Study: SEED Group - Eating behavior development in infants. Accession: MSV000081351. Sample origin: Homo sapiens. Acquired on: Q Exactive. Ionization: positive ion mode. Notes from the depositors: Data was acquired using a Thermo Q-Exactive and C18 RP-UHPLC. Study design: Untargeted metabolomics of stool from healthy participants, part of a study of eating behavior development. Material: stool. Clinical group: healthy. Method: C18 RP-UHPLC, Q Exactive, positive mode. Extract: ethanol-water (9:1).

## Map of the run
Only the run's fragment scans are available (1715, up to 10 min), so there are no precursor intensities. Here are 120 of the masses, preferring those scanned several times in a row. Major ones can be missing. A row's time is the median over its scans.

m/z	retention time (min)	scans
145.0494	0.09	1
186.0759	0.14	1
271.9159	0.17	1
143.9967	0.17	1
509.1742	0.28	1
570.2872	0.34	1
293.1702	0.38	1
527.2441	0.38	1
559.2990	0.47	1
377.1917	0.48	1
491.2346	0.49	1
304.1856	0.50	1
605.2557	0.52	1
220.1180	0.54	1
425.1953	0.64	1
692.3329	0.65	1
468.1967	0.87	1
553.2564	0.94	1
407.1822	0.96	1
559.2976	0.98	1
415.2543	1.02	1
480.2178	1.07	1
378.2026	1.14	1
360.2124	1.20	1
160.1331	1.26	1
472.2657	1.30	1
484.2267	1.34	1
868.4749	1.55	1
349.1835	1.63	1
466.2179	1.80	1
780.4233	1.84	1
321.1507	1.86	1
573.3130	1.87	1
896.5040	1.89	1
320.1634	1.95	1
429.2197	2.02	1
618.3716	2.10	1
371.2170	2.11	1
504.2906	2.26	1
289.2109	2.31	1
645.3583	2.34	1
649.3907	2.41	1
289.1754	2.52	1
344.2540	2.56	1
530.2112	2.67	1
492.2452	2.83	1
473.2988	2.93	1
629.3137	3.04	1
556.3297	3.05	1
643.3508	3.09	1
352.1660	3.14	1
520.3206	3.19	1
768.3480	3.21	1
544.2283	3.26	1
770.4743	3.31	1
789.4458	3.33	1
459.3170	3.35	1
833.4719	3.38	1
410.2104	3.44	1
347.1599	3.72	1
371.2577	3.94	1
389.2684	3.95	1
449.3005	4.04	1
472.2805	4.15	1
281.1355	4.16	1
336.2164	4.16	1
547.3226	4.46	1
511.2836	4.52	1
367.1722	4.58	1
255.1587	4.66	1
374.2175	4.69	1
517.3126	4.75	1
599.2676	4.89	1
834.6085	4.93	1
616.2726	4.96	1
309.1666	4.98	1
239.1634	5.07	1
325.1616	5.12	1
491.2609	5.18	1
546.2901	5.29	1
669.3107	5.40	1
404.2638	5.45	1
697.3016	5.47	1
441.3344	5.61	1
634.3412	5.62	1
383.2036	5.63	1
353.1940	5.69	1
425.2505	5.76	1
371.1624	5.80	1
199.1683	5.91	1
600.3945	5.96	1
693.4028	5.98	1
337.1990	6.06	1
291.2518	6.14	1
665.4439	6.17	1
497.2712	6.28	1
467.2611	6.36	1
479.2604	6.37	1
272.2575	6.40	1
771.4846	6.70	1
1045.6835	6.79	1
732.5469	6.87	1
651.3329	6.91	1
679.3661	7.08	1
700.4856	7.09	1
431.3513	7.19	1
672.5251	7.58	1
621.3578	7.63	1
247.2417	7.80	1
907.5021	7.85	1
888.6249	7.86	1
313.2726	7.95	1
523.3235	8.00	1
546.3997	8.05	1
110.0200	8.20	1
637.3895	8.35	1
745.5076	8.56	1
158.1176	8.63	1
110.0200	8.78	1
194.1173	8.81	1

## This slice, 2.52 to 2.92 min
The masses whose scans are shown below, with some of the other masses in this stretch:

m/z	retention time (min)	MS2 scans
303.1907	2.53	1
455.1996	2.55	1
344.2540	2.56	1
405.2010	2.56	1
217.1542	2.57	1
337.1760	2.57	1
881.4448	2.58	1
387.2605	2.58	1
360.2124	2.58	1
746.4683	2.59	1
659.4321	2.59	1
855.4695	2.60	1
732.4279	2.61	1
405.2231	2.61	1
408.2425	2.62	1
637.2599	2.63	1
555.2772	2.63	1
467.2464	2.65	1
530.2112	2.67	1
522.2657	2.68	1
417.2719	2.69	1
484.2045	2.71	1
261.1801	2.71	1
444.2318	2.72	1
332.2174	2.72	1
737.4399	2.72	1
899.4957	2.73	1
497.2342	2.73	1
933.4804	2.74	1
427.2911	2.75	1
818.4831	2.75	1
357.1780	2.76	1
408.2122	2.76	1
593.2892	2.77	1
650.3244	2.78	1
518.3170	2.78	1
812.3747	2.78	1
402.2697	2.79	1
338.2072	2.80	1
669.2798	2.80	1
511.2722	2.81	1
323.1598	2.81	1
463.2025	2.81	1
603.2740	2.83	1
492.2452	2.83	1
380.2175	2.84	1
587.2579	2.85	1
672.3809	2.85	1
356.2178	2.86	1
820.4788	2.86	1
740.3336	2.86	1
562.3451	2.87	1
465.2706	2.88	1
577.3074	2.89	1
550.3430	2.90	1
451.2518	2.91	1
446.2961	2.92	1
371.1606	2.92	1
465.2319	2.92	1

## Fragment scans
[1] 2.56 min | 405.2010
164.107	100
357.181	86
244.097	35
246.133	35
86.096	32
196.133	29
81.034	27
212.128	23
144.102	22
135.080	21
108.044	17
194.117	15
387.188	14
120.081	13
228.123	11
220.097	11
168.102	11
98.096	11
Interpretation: The ion is C21H29N2O6+. Estimated probability 0.98.

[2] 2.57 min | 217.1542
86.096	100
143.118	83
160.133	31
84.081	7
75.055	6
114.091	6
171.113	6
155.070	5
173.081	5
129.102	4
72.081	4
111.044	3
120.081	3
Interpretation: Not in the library, but it fragments like Gly-Ile (CCC(C)C(NC(=O)CN)C(=O)O) offset by +28.0313 = +C2H4. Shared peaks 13, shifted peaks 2. Formula C10H20N2O3, [M+H]+. The link is tentative.

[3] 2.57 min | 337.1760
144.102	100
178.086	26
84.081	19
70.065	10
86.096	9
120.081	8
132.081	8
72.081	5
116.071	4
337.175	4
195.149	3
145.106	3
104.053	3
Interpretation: Fragment formulas: 178.086 C10H12NO2+, 144.102 C7H14NO2+, 84.081 C5H10N+. Level 3: related to the [M+H]+ ion of H-Leu-Phe-OH, CC(C)CC(N)C(=O)NC(Cc1ccccc1)C(=O)O, with +C2H2O2 (+58.0055 Da). 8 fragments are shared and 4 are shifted. Likely C17H24N2O5, observed as [M+H]+. Treat the relationship as a lead only.

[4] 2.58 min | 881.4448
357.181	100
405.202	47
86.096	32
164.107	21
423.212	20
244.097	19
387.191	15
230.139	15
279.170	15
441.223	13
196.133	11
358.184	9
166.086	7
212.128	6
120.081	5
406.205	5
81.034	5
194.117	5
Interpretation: Low-mass fragments fit 164.107 C10H14NO+, 86.096 C5H12N+. Commonly read as 86.096 (leucine or isoleucine immonium), though other structures fit.

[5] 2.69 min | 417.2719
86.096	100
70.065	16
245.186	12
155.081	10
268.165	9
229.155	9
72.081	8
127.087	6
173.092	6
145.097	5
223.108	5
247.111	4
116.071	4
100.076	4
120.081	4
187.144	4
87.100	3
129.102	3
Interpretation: Peaks explained: 245.186 C12H25N2O3+, 155.081 C7H11N2O2+, 86.096 C5H12N+, 70.065 C4H8N+. Ion C19H37N4O6+, likely [M+H]+ of C19H36N4O6; structure open. Estimated probability 0.95.
Ranked candidates for C19H36N4O6 [M+H]+:
- CCC(C)C(NC(=O)C(CC(C)C)NC(=O)C(NC(=O)C(C)N)C(C)O)C(=O)O (in silico), p=0.07
- CCC(C)C(NC(=O)C(NC(=O)C(C)N)C(C)O)C(=O)NC(CC(C)C)C(=O)O (in silico), p=0.04
- CCC(C)C(NC(=O)C(NC(=O)C(NC(=O)C(C)N)C(C)O)C(C)CC)C(=O)O (in silico), p=0.03
- something else, p=0.86

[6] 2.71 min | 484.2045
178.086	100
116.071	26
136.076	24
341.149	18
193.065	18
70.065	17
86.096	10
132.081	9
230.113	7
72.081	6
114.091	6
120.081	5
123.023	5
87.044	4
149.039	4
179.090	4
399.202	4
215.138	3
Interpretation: Ion C25H30N3O7+, likely [M+H]+ of C25H29N3O7; structure open. Estimated probability 0.96.

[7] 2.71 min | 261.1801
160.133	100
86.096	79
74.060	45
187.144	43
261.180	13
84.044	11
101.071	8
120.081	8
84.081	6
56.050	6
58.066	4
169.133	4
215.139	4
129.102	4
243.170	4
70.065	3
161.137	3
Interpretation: Level 3: related to the [M+H]+ ion of Thr-Ile, CCC(C)C(NC(=O)C(N)C(C)O)C(=O)O, with +C2H4 (+28.0313 Da). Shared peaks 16, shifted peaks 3. Ion C12H25N2O4+, neutral C12H24N2O4. The link is tentative.

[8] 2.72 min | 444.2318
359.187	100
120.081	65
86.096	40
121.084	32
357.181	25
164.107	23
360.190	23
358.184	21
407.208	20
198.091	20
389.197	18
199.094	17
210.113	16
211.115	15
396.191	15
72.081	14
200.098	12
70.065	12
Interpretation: Low-mass fragments fit 164.107 C10H14NO+, 120.081 C8H10N+, 86.096 C5H12N+, 72.081 C4H10N+, 70.065 C4H8N+. Commonly read as 120.081 (phenylalanine immonium), 86.096 (leucine or isoleucine immonium), though other structures fit.

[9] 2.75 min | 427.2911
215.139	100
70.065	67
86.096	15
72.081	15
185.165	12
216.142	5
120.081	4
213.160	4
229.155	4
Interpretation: Ion C21H39N4O5+, likely [M+H]+ of C21H38N4O5; structure open. Estimated probability 1.00.
Ranked candidates for C21H38N4O5 [M+H]+:
- CC(C)CC(NC(=O)C(N)C(C)C)C(=O)N1CCCC1C(=O)NC(C(=O)O)C(C)C, p=0.15
- CCC(C)C(NC(=O)C(N)C(C)C)C(=O)N1CCCC1C(=O)NC(C(=O)O)C(C)C (in silico), p=0.07
- something else, p=0.78

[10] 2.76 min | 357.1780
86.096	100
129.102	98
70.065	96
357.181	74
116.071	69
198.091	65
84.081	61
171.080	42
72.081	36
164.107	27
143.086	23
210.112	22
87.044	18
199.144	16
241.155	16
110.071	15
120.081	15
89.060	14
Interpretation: Low-mass fragments fit 129.102 C6H13N2O+, 116.071 C5H10NO2+, 86.096 C5H12N+, 84.081 C5H10N+, 70.065 C4H8N+. Commonly read as 86.096 (leucine or isoleucine immonium), 84.081 (lysine or pipecolate immonium), 70.065 (proline immonium), though other structures fit. Candidate ion formulas, none certain: C15H25N4O6+ 0.18.

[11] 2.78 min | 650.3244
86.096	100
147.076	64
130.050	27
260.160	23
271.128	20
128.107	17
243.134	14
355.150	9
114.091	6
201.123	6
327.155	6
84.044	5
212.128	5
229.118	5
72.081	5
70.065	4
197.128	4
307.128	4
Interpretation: Ion C27H48N5O13+, likely [M+H]+ of C27H47N5O13; structure open. Estimated probability 0.97.

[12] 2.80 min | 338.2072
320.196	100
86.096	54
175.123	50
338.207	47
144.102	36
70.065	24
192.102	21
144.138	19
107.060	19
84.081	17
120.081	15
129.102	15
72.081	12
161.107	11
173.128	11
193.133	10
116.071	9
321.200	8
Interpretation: Losses from the precursor: H2O to 320.196. Ion formula probably C17H28N3O4+. A better scan would help confirm this. Estimated probability 0.78.

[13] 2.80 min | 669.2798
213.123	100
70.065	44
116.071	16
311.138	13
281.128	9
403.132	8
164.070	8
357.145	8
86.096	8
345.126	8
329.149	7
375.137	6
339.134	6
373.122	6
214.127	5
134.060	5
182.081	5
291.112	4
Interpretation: Fragment formulas: 213.123 C10H17N2O3+, 70.065 C4H8N+. Formula only (level 4): C36H39F3N2O7, [M+H]+.

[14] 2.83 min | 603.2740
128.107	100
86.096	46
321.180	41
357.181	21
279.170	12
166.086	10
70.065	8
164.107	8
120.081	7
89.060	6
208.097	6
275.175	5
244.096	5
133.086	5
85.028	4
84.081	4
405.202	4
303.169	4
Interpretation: Losses from the precursor: C12H20O10 to 279.170. Low-mass fragments fit 164.107 C10H14NO+, 128.107 C7H14NO+, 120.081 C8H10N+, 86.096 C5H12N+, 70.065 C4H8N+. Commonly read as 86.096 (leucine or isoleucine immonium), though other structures fit.

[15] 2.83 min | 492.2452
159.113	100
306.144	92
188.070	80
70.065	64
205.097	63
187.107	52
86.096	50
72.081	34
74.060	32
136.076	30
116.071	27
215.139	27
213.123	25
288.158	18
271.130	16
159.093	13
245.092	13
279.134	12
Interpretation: Fragment formulas: 306.144 C15H20N3O4+, 205.097 C11H13N2O2+, 188.070 C11H10NO2+, 187.107 C8H15N2O3+, 159.113 C7H15N2O2+, 70.065 C4H8N+. Ion C23H34N5O7+, likely [M+H]+ of C23H33N5O7; structure open. Estimated probability 0.78.
Ranked candidates for C23H33N5O7 [M+H]+:
- CC(C)C(NC(=O)C(N)CO)C(=O)NC(C(=O)NC(Cc1c[nH]c2ccccc12)C(=O)O)C(C)O (in silico), p=0.20
- something else, p=0.80

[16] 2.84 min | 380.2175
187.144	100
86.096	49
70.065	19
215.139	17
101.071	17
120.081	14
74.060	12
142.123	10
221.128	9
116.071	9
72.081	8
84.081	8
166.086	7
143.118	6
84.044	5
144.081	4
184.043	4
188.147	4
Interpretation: Peaks explained: 187.144 C9H19N2O2+, 86.096 C5H12N+. Ion C19H30N3O5+, likely [M+H]+ of C19H29N3O5; structure open. Estimated probability 0.97.
Ranked candidates for C19H29N3O5 [M+H]+:
- Thr-Ile-Phe, CCC(C)C(NC(=O)C(N)C(C)O)C(=O)NC(Cc1ccccc1)C(=O)O, p=0.44
- Thr-Leu-Phe, CC(C)CC(NC(=O)C(N)C(C)O)C(=O)NC(Cc1ccccc1)C(=O)O, p=0.07
- something else, p=0.49

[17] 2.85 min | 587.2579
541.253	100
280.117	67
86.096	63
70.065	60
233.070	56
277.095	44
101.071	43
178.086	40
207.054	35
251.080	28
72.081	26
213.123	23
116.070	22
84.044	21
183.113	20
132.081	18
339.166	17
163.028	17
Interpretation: Losses from the precursor: CH2O2 to 541.253. Low-mass fragments fit 116.070 C5H10NO2+, 101.071 C4H9N2O+, 86.096 C5H12N+, 72.081 C4H10N+, 70.065 C4H8N+. Commonly read as 86.096 (leucine or isoleucine immonium), 70.065 (proline immonium), though other structures fit.

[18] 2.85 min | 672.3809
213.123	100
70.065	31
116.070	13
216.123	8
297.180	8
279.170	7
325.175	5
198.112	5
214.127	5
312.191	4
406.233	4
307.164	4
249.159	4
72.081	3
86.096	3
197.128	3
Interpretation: Low-mass fragments fit 116.070 C5H10NO2+, 70.065 C4H8N+. Commonly read as 70.065 (proline immonium), though other structures fit.

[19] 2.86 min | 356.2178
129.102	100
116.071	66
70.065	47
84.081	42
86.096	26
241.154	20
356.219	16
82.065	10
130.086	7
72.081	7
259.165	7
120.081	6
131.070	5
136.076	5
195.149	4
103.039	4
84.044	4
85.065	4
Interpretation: Peaks explained: 129.102 C6H13N2O+, 116.071 C5H10NO2+, 70.065 C4H8N+. Ion C17H30N3O5+, likely [M+H]+ of C17H29N3O5; structure open. Estimated probability 0.99.

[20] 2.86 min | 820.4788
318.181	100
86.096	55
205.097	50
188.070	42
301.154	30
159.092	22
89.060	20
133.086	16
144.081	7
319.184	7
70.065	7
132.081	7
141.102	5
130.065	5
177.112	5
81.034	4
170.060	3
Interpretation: Low-mass fragments fit 159.092 C10H11N2+, 144.081 C10H10N+, 89.060 C4H9O2+, 86.096 C5H12N+, 70.065 C4H8N+. Commonly read as 159.092 (tryptophan immonium), 89.060 (polyethylene glycol unit), 86.096 (leucine or isoleucine immonium), though other structures fit.

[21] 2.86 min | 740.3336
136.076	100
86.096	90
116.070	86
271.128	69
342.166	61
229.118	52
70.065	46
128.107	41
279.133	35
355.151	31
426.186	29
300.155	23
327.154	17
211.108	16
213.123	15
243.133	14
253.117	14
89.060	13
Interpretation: Low-mass fragments fit 136.076 C8H10NO+, 116.070 C5H10NO2+, 89.060 C4H9O2+, 86.096 C5H12N+, 70.065 C4H8N+. Commonly read as 136.076 (tyrosine immonium), 86.096 (leucine or isoleucine immonium), 70.065 (proline immonium), though other structures fit.

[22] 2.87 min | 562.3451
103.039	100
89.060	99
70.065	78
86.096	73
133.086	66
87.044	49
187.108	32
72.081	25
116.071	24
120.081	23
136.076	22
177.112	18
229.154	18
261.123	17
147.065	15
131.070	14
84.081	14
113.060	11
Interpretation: Ion formula probably C24H52NO13+. A better scan would help confirm this. Estimated probability 0.83.

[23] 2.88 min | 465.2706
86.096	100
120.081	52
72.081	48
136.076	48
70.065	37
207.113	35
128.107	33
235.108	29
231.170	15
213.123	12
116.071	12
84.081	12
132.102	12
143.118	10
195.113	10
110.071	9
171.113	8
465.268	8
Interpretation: Ion C23H37N4O6+, likely [M+H]+ of C23H36N4O6; structure open. Estimated probability 0.93.

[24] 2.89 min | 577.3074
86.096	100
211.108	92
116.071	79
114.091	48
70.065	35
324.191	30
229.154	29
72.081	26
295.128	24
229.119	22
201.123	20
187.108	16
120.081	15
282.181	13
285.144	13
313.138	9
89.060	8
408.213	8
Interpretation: Low-mass fragments fit 116.071 C5H10NO2+, 114.091 C6H12NO+, 86.096 C5H12N+, 72.081 C4H10N+, 70.065 C4H8N+. Commonly read as 86.096 (leucine or isoleucine immonium), 70.065 (proline immonium), though other structures fit. Candidate ion formulas, none certain: C25H45N4O11+ 0.15.

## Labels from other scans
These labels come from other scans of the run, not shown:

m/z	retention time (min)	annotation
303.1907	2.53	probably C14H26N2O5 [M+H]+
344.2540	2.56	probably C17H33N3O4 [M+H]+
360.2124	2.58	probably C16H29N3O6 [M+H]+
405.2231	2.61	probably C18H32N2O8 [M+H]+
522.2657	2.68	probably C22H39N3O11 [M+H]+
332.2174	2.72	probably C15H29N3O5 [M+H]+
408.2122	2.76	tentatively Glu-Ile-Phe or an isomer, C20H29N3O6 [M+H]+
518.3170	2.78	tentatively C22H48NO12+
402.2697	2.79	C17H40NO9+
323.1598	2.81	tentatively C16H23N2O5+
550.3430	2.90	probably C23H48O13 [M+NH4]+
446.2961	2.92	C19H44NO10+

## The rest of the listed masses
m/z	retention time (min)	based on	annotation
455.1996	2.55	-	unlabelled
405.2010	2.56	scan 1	C21H29N2O6+
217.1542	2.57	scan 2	probably C10H20N2O3 [M+H]+
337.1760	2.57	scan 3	probably C17H24N2O5 [M+H]+
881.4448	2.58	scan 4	unlabelled
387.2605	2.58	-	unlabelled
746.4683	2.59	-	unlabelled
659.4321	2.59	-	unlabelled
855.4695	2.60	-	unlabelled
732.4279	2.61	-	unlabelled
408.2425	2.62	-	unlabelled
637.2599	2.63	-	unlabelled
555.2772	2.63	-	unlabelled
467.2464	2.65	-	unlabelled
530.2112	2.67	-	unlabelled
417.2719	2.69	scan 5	probably C19H36N4O6 [M+H]+
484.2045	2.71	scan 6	probably C25H29N3O7 [M+H]+
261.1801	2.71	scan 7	probably C12H24N2O4 [M+H]+
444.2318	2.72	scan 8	unlabelled
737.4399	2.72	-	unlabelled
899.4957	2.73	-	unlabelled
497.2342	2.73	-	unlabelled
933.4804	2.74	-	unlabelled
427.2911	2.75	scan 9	probably C21H38N4O5 [M+H]+
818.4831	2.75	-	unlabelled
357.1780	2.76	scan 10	unlabelled
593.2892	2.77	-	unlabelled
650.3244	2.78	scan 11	probably C27H47N5O13 [M+H]+
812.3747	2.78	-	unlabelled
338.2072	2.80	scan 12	tentatively C17H28N3O4+
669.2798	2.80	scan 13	probably C36H39F3N2O7 [M+H]+
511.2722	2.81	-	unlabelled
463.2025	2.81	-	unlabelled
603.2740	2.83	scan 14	unlabelled
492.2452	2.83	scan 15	probably C23H33N5O7 [M+H]+
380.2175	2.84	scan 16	probably C19H29N3O5 [M+H]+
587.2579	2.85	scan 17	unlabelled
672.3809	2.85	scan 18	unlabelled
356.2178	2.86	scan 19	probably C17H29N3O5 [M+H]+
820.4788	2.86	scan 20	unlabelled
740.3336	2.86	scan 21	unlabelled
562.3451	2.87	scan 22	tentatively C24H52NO13+
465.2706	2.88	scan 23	probably C23H36N4O6 [M+H]+
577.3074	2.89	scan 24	unlabelled
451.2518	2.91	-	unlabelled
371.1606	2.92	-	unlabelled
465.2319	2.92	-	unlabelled